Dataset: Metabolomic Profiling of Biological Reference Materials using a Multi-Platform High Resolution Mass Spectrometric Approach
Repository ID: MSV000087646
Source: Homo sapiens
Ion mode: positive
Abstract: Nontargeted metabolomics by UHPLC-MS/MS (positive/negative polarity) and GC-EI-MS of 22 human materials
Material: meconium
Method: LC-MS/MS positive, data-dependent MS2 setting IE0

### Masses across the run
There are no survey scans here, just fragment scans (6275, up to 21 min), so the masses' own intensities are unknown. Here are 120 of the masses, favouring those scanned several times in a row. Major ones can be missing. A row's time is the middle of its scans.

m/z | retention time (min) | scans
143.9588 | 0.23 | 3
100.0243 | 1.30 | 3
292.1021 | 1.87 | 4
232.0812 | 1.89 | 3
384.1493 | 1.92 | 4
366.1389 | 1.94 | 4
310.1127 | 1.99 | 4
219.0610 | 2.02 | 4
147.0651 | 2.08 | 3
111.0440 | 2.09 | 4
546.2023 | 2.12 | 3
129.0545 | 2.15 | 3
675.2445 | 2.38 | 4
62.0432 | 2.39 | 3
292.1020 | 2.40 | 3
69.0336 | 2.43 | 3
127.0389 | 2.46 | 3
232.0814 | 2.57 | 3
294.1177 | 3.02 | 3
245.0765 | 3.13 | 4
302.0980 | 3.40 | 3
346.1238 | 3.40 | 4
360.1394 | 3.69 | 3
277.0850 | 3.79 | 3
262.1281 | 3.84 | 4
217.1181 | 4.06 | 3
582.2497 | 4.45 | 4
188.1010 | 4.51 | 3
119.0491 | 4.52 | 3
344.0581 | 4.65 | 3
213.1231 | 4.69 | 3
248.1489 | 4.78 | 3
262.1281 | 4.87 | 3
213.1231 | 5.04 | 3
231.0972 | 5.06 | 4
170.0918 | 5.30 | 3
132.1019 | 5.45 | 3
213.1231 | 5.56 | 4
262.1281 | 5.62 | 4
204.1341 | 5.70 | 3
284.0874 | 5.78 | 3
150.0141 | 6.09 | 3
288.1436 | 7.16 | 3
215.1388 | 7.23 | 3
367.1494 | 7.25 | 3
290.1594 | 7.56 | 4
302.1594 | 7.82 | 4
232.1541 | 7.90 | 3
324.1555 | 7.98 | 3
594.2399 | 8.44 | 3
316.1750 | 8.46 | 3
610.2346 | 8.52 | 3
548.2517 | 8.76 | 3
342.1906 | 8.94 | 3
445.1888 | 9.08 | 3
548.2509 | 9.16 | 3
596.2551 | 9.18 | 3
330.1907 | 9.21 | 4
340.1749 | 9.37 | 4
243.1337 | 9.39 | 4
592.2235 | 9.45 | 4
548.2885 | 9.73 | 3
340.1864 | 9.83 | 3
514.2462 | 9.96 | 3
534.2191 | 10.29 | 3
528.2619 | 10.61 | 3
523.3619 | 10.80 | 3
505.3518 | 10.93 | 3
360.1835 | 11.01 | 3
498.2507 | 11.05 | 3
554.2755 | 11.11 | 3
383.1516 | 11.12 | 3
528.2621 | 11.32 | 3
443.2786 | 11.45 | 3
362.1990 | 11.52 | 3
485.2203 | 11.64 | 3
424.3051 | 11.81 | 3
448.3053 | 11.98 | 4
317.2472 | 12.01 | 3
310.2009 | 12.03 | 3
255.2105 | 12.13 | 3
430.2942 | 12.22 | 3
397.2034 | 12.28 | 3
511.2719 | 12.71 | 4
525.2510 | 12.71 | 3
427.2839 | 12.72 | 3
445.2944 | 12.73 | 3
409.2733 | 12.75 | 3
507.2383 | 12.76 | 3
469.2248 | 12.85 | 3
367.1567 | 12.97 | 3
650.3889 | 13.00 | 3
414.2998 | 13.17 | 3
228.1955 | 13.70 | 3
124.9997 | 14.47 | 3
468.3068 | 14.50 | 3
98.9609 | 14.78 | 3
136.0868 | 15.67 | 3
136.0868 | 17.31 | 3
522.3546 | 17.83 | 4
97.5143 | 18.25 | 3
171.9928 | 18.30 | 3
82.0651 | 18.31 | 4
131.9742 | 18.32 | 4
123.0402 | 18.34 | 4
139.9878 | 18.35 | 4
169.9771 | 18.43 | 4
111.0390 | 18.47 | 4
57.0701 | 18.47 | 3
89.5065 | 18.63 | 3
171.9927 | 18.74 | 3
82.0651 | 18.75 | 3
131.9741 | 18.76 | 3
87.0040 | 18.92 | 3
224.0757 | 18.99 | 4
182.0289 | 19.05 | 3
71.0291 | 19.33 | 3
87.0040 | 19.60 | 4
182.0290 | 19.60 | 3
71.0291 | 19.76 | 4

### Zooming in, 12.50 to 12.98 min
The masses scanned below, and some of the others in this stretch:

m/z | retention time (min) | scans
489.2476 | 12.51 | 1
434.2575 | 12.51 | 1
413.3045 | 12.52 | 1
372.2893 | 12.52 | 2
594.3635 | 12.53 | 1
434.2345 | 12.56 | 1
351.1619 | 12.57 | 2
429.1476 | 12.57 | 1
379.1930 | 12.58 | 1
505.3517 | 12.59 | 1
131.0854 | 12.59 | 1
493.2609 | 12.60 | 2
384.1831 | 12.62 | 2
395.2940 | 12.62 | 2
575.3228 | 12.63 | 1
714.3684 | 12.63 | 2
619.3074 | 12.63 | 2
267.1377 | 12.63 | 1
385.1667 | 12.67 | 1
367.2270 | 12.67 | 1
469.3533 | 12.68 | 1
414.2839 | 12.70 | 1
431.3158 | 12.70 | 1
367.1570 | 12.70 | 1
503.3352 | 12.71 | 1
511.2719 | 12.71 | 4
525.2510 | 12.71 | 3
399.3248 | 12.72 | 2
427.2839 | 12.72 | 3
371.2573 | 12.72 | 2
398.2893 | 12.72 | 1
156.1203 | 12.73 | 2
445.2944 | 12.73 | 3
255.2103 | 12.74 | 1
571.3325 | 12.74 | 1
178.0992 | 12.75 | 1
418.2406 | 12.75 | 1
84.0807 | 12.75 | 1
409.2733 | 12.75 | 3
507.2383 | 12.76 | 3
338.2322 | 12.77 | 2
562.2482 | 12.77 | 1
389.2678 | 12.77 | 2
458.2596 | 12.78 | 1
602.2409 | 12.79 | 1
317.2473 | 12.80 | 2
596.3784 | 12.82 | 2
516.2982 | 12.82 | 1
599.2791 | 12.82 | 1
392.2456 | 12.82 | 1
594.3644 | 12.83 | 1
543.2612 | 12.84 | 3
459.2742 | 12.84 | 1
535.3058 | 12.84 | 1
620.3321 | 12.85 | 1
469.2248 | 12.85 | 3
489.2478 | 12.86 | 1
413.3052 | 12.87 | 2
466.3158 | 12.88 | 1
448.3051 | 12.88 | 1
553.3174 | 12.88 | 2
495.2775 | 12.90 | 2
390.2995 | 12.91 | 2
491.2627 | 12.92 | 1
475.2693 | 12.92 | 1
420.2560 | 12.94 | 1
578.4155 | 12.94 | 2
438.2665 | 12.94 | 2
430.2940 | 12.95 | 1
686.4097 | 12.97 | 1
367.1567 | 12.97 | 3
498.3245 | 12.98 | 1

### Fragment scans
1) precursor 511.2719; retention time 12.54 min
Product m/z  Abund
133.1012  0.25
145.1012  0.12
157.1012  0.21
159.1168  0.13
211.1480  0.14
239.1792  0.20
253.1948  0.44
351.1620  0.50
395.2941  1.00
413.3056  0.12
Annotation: C27H43O7S+; most likely C27H42O7S as [M+H]+. No structure assigned. Confidence 0.74.

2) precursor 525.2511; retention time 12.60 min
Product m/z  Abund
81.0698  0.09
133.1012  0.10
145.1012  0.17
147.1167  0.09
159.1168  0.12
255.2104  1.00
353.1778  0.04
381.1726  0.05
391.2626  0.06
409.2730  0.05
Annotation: Tentative composition C27H41O8S+. Confidence 0.54.

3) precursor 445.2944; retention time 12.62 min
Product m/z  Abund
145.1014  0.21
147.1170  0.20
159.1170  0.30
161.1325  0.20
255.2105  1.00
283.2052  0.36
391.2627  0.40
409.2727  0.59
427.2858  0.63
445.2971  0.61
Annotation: Ion formula C27H41O5+; adduct and structure open. Confidence 0.99.

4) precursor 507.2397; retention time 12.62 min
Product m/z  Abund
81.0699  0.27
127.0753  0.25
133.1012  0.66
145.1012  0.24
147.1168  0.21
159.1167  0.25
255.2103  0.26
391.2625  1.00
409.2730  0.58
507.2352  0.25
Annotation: Small ions: 159.1167 C12H15+, 145.1012 C11H13+, 133.1012 C10H13+, 127.0753 C7H11O2+, 81.0699 C6H9+.

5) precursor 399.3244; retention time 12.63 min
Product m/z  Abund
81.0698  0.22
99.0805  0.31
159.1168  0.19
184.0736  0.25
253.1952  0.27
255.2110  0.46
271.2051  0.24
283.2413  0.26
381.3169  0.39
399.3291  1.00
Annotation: Small ions: 159.1168 C12H15+, 99.0805 C6H11O+, 81.0698 C6H9+.

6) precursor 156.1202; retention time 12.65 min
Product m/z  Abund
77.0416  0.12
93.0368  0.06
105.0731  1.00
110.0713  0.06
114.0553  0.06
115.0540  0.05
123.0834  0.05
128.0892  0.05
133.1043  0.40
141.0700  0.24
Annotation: Unassigned.

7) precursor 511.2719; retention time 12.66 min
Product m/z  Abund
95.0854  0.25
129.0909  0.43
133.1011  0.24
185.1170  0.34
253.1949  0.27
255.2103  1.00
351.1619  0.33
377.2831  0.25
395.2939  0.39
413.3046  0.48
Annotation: C27H43O7S+; most likely C27H42O7S as [M+H]+. No structure assigned. Confidence 0.85.

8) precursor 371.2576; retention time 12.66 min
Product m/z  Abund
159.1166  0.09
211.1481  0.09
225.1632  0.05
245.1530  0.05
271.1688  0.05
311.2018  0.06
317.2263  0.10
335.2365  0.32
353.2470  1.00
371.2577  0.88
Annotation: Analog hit: 12-Ketolithocholic acid | CC(CCC(=O)O)C1CCC2C3CCC4CC(O)CCC4(C)C3CC(=O)C12C | [M+H-H2O]+ | delta -2.0157 | -H2. Ion formula C24H35O3+. The link is tentative.

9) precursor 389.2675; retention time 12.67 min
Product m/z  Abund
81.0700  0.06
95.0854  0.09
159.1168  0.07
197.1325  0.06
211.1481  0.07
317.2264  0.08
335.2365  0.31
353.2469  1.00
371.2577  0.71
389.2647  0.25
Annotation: Tentatively 3-Dehydrocholic acid, CC(CCC(=O)O)C1CCC2C3C(O)CC4CC(=O)CCC4(C)C3CC(O)C12C or a related isomer (C24H38O5, [M+H-H2O]+). A better scan would help confirm this. Confidence 0.69.
Structure candidates, most likely first:
  3-Dehydrocholic acid, CC(CCC(=O)O)C1CCC2C3C(O)CC4CC(=O)CCC4(C)C3CC(O)C12C as [M+H-H2O]+, p=0.32
  2b-Hydroxycholate, CC(CCC(=O)O)C1CCC2C3C(O)CC4CC(O)C(O)CC4(C)C3CC(O)C12C as [M+H-2H2O]+, p=0.05
  CC(CCC(=O)O)C1CCC2C3CCC4CC(O)CC(=O)C4(C)C3CC(O)C12C as [M+H-H2O]+, p=0.05
  7alpha-hydroxy-3-oxochol-4-en-24-oate, CC(CCC(=O)O)C1CCC2C3C(O)CC4=CC(=O)CCC4(C)C3CCC12C as [M+H]+, p=0.03
  other, p=0.55

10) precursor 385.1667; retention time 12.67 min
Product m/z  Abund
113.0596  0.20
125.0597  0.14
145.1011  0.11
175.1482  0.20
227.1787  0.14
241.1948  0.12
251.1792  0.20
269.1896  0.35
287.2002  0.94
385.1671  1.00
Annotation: C19H29O6S+; most likely C19H28O6S as [M+H]+. No structure assigned. Confidence 0.95. Class: Steroids and steroid derivatives.

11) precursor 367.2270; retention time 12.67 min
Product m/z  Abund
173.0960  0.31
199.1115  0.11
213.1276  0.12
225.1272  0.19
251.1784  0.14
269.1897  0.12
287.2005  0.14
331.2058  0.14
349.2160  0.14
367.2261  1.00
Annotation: Tentative composition C24H31O3+. Confidence 0.82.

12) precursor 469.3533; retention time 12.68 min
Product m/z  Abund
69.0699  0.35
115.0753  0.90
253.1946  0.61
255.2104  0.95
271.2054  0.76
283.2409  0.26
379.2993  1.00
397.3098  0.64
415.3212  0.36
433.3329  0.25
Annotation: C27H49O6+; most likely C27H48O6 as [M+H]+. No structure assigned. Confidence 0.96.

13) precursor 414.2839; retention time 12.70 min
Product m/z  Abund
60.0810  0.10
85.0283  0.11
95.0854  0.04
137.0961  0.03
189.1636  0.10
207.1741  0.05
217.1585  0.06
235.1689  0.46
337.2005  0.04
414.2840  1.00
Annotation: Tentative composition C22H40NO6+. Confidence 0.70.

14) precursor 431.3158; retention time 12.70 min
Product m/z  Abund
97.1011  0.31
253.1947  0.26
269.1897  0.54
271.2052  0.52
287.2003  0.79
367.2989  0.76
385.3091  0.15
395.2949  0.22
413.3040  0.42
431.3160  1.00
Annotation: Ion formula C27H43O4+; adduct and structure open. Confidence 1.00.

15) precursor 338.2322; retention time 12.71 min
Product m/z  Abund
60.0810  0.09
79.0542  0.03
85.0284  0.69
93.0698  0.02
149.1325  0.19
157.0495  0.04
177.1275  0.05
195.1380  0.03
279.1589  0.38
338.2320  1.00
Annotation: [M+H]+ of CAR 12:3, C19H31NO4 (rule-based lipid annotation).

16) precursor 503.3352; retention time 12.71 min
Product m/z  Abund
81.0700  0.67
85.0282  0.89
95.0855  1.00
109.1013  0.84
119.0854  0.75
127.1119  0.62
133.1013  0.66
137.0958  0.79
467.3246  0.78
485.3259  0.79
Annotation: Tentative composition C30H47O6+. A better scan would help confirm this. Confidence 0.82.

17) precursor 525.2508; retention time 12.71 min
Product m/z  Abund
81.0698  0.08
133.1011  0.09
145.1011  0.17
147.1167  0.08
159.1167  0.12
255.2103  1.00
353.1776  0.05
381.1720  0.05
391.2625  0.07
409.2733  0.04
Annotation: Tentative composition C27H41O8S+. Confidence 0.54.

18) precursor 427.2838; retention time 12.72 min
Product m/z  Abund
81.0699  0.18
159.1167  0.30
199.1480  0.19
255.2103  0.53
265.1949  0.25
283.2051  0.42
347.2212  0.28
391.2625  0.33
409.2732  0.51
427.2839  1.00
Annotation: Ion formula C27H39O4+; adduct and structure open. Confidence 1.00.

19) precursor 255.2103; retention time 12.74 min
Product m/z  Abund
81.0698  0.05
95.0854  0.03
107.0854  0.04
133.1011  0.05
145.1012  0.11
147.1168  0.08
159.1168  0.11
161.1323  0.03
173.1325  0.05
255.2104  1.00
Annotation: Ion formula C19H27+; adduct and structure open. Confidence 1.00. Class: Steroids and steroid derivatives. May be an in-source fragment.

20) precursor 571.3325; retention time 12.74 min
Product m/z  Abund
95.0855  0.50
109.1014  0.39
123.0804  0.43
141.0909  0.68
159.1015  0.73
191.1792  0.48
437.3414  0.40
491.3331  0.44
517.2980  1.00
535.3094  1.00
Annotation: Small ions: 159.1015 C8H15O3+, 141.0909 C8H13O2+, 123.0804 C8H11O+, 109.1014 C8H13+, 95.0855 C7H11+.

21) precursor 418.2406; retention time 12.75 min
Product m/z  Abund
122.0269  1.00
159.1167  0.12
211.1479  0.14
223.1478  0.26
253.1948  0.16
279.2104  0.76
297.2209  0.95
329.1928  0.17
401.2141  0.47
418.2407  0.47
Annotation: Ion formula C24H36NO3S+; adduct and structure open. Confidence 0.95.

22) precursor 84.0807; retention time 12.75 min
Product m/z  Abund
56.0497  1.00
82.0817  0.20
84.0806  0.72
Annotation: C5H10N+; most likely C5H9N as [M+H]+. No structure assigned. A better scan would help confirm this. Confidence 0.78.
Structure candidates for C5H9N [M+H]+, most likely first:
  Pentanenitrile, CCCCC#N, p=0.13
  other, p=0.87

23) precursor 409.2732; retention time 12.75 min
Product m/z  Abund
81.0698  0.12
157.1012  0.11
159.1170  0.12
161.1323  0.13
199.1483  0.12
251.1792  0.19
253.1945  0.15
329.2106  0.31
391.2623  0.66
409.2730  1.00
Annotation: Ion formula C27H37O3+; adduct and structure open. Confidence 0.99.

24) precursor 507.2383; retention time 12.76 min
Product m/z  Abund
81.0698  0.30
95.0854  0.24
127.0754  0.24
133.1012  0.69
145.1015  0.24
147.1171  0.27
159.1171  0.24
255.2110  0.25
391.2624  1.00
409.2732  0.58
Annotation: Small ions: 147.1171 C11H15+, 145.1015 C11H13+, 133.1012 C10H13+, 127.0754 C7H11O2+, 81.0698 C6H9+.

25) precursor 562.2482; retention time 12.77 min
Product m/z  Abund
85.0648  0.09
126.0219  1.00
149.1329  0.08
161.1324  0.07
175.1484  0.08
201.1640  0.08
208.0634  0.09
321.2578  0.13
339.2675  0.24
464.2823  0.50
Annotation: Small ions: 161.1324 C12H17+, 149.1329 C11H17+, 85.0648 C5H9O+.

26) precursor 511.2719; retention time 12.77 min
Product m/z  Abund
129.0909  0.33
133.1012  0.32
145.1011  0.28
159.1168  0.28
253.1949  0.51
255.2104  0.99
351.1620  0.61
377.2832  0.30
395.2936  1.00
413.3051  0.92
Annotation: C27H43O7S+; most likely C27H42O7S as [M+H]+. No structure assigned. Confidence 0.85.

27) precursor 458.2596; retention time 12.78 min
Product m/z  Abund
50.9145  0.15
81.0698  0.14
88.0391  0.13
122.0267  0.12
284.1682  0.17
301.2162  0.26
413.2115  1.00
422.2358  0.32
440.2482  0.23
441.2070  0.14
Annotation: Mass differences fit H2O to 440.2482. Small ions: 88.0391 C3H6NO2+, 81.0698 C6H9+.

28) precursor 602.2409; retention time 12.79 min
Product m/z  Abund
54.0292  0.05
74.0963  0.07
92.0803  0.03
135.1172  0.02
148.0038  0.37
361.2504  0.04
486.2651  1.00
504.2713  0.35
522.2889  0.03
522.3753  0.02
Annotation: C26H45NNaO9S2+; most likely C26H45NO9S2 as [M+Na]+. No structure assigned. Confidence 0.98.
Structure candidates for C26H45NO9S2 [M+Na]+, most likely first:
  Taurochenodeoxycholic acid 7-sulfate, CC(CCC(=O)NCCS(=O)(=O)O)C1CCC2C3C(OS(=O)(=O)O)CC4CC(O)CCC4(C)C3CCC12C, p=0.05
  Taurochenodeoxycholic acid 3-sulfate, CC(CCC(=O)NCCS(=O)(=O)O)C1CCC2C3C(O)CC4CC(OS(=O)(=O)O)CCC4(C)C3CCC12C, p=0.05
  other, p=0.90

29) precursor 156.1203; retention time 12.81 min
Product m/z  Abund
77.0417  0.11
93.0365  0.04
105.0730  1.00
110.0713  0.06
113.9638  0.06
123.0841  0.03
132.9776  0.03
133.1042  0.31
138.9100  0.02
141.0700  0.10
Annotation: Unassigned.

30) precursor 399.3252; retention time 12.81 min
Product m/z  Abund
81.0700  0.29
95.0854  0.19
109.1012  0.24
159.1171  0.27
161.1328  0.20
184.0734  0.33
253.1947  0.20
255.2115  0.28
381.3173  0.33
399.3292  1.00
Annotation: Small ions: 161.1328 C12H17+, 159.1171 C12H15+, 109.1012 C8H13+, 95.0854 C7H11+, 81.0700 C6H9+.

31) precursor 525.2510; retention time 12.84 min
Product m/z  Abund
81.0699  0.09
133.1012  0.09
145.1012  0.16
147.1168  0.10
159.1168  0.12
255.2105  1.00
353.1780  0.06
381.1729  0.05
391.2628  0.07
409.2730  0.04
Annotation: Tentative composition C27H41O8S+. Confidence 0.54.

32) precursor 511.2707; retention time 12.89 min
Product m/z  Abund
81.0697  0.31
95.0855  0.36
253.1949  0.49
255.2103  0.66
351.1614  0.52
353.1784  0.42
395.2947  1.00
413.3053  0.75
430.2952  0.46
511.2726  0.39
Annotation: C27H43O7S+; most likely C27H42O7S as [M+H]+. No structure assigned. Confidence 0.84.

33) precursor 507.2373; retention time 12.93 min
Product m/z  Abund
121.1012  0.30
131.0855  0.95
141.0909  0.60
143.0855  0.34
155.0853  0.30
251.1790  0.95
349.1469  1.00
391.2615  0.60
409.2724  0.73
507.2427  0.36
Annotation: Small ions: 155.0853 C12H11+, 143.0855 C11H11+, 141.0909 C8H13O2+, 131.0855 C10H11+, 121.1012 C9H13+.

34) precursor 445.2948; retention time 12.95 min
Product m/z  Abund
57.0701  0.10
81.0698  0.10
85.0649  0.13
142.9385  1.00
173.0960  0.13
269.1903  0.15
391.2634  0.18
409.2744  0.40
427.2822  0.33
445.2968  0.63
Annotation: Tentative composition C27H41O5+.

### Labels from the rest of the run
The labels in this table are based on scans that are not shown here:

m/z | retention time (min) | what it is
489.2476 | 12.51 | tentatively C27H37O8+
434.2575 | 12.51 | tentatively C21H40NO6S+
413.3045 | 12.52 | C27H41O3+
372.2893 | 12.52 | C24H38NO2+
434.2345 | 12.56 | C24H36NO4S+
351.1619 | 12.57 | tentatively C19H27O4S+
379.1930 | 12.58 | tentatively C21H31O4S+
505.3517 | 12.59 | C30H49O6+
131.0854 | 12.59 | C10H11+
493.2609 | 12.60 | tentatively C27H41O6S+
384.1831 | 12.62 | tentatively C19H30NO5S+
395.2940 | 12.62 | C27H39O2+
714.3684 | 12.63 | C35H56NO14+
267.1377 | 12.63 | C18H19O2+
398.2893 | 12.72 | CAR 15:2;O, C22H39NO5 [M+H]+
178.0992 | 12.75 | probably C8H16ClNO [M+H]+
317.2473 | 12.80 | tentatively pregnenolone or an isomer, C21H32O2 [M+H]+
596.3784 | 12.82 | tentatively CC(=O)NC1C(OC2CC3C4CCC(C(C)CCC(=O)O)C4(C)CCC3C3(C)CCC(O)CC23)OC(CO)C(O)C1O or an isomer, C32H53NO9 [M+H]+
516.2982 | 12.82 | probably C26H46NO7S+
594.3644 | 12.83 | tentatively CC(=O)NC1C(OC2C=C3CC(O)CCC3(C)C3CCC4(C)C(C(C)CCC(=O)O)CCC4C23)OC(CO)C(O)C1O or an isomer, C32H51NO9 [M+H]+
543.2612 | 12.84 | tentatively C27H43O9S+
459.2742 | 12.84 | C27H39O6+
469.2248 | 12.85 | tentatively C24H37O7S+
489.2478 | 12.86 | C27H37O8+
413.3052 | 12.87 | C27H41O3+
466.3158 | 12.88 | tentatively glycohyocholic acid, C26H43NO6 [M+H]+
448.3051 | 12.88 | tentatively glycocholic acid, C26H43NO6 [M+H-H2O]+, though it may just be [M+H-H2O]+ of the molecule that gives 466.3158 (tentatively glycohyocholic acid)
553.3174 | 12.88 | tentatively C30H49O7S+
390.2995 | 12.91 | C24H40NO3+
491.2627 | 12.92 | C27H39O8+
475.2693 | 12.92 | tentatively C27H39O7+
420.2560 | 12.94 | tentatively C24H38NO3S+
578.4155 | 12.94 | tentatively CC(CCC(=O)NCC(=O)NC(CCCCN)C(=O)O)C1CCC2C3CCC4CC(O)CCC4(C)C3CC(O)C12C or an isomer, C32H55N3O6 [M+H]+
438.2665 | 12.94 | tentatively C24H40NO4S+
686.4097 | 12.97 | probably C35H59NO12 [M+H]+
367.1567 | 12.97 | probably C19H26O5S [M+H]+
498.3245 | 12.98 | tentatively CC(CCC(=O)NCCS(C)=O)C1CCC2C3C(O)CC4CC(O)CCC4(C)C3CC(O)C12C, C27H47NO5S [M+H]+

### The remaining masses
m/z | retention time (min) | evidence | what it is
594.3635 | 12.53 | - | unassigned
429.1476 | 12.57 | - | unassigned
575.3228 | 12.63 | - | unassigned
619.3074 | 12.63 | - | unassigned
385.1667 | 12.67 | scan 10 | probably C19H28O6S [M+H]+
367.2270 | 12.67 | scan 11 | tentatively C24H31O3+
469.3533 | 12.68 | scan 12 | probably C27H48O6 [M+H]+
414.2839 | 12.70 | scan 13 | tentatively C22H40NO6+
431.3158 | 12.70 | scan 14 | C27H43O4+
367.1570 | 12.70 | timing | probably [M+H-H2O]+ of the molecule that gives 385.1667 (C19H28O6S)
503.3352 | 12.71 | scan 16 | tentatively C30H47O6+
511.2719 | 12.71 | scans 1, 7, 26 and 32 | probably C27H42O7S [M+H]+
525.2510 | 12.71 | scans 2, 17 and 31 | tentatively C27H41O8S+
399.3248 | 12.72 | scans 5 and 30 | unassigned
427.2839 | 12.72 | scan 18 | C27H39O4+
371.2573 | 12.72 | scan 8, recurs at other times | C24H35O3+ (perhaps background, or a peak's tail)
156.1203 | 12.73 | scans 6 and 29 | unassigned
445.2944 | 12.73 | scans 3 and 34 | C27H41O5+
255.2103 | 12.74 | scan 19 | C19H27+
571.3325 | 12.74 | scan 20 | unassigned
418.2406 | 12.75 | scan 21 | C24H36NO3S+
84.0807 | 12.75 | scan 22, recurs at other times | probably C5H9N [M+H]+ (perhaps background, or a peak's tail)
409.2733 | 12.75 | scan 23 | C27H37O3+
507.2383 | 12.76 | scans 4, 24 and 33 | unassigned
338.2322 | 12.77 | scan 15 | CAR 12:3, C19H31NO4 [M+H]+
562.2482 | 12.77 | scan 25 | unassigned
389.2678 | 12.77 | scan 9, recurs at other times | tentatively 3-Dehydrocholic acid or an isomer, C24H38O5 [M+H-H2O]+ (perhaps background, or a peak's tail)
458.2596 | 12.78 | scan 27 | unassigned
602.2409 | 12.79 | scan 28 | probably C26H45NO9S2 [M+Na]+
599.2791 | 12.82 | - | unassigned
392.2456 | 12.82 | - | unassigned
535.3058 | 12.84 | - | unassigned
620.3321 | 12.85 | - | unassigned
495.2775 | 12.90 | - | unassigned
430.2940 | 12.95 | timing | probably [M+H-2H2O]+ of the molecule that gives 466.3158 (tentatively glycohyocholic acid)

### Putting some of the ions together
- At 12.67 min, 2 masses probably come from one molecule, C19H28O6S: 385.1667 [M+H]+ and 367.1570 [M+H-H2O]+.
- At 12.88 min, 2 masses probably come from one molecule, tentatively glycohyocholic acid (C26H43NO6): 466.3158 [M+H]+ and 430.2940 [M+H-2H2O]+.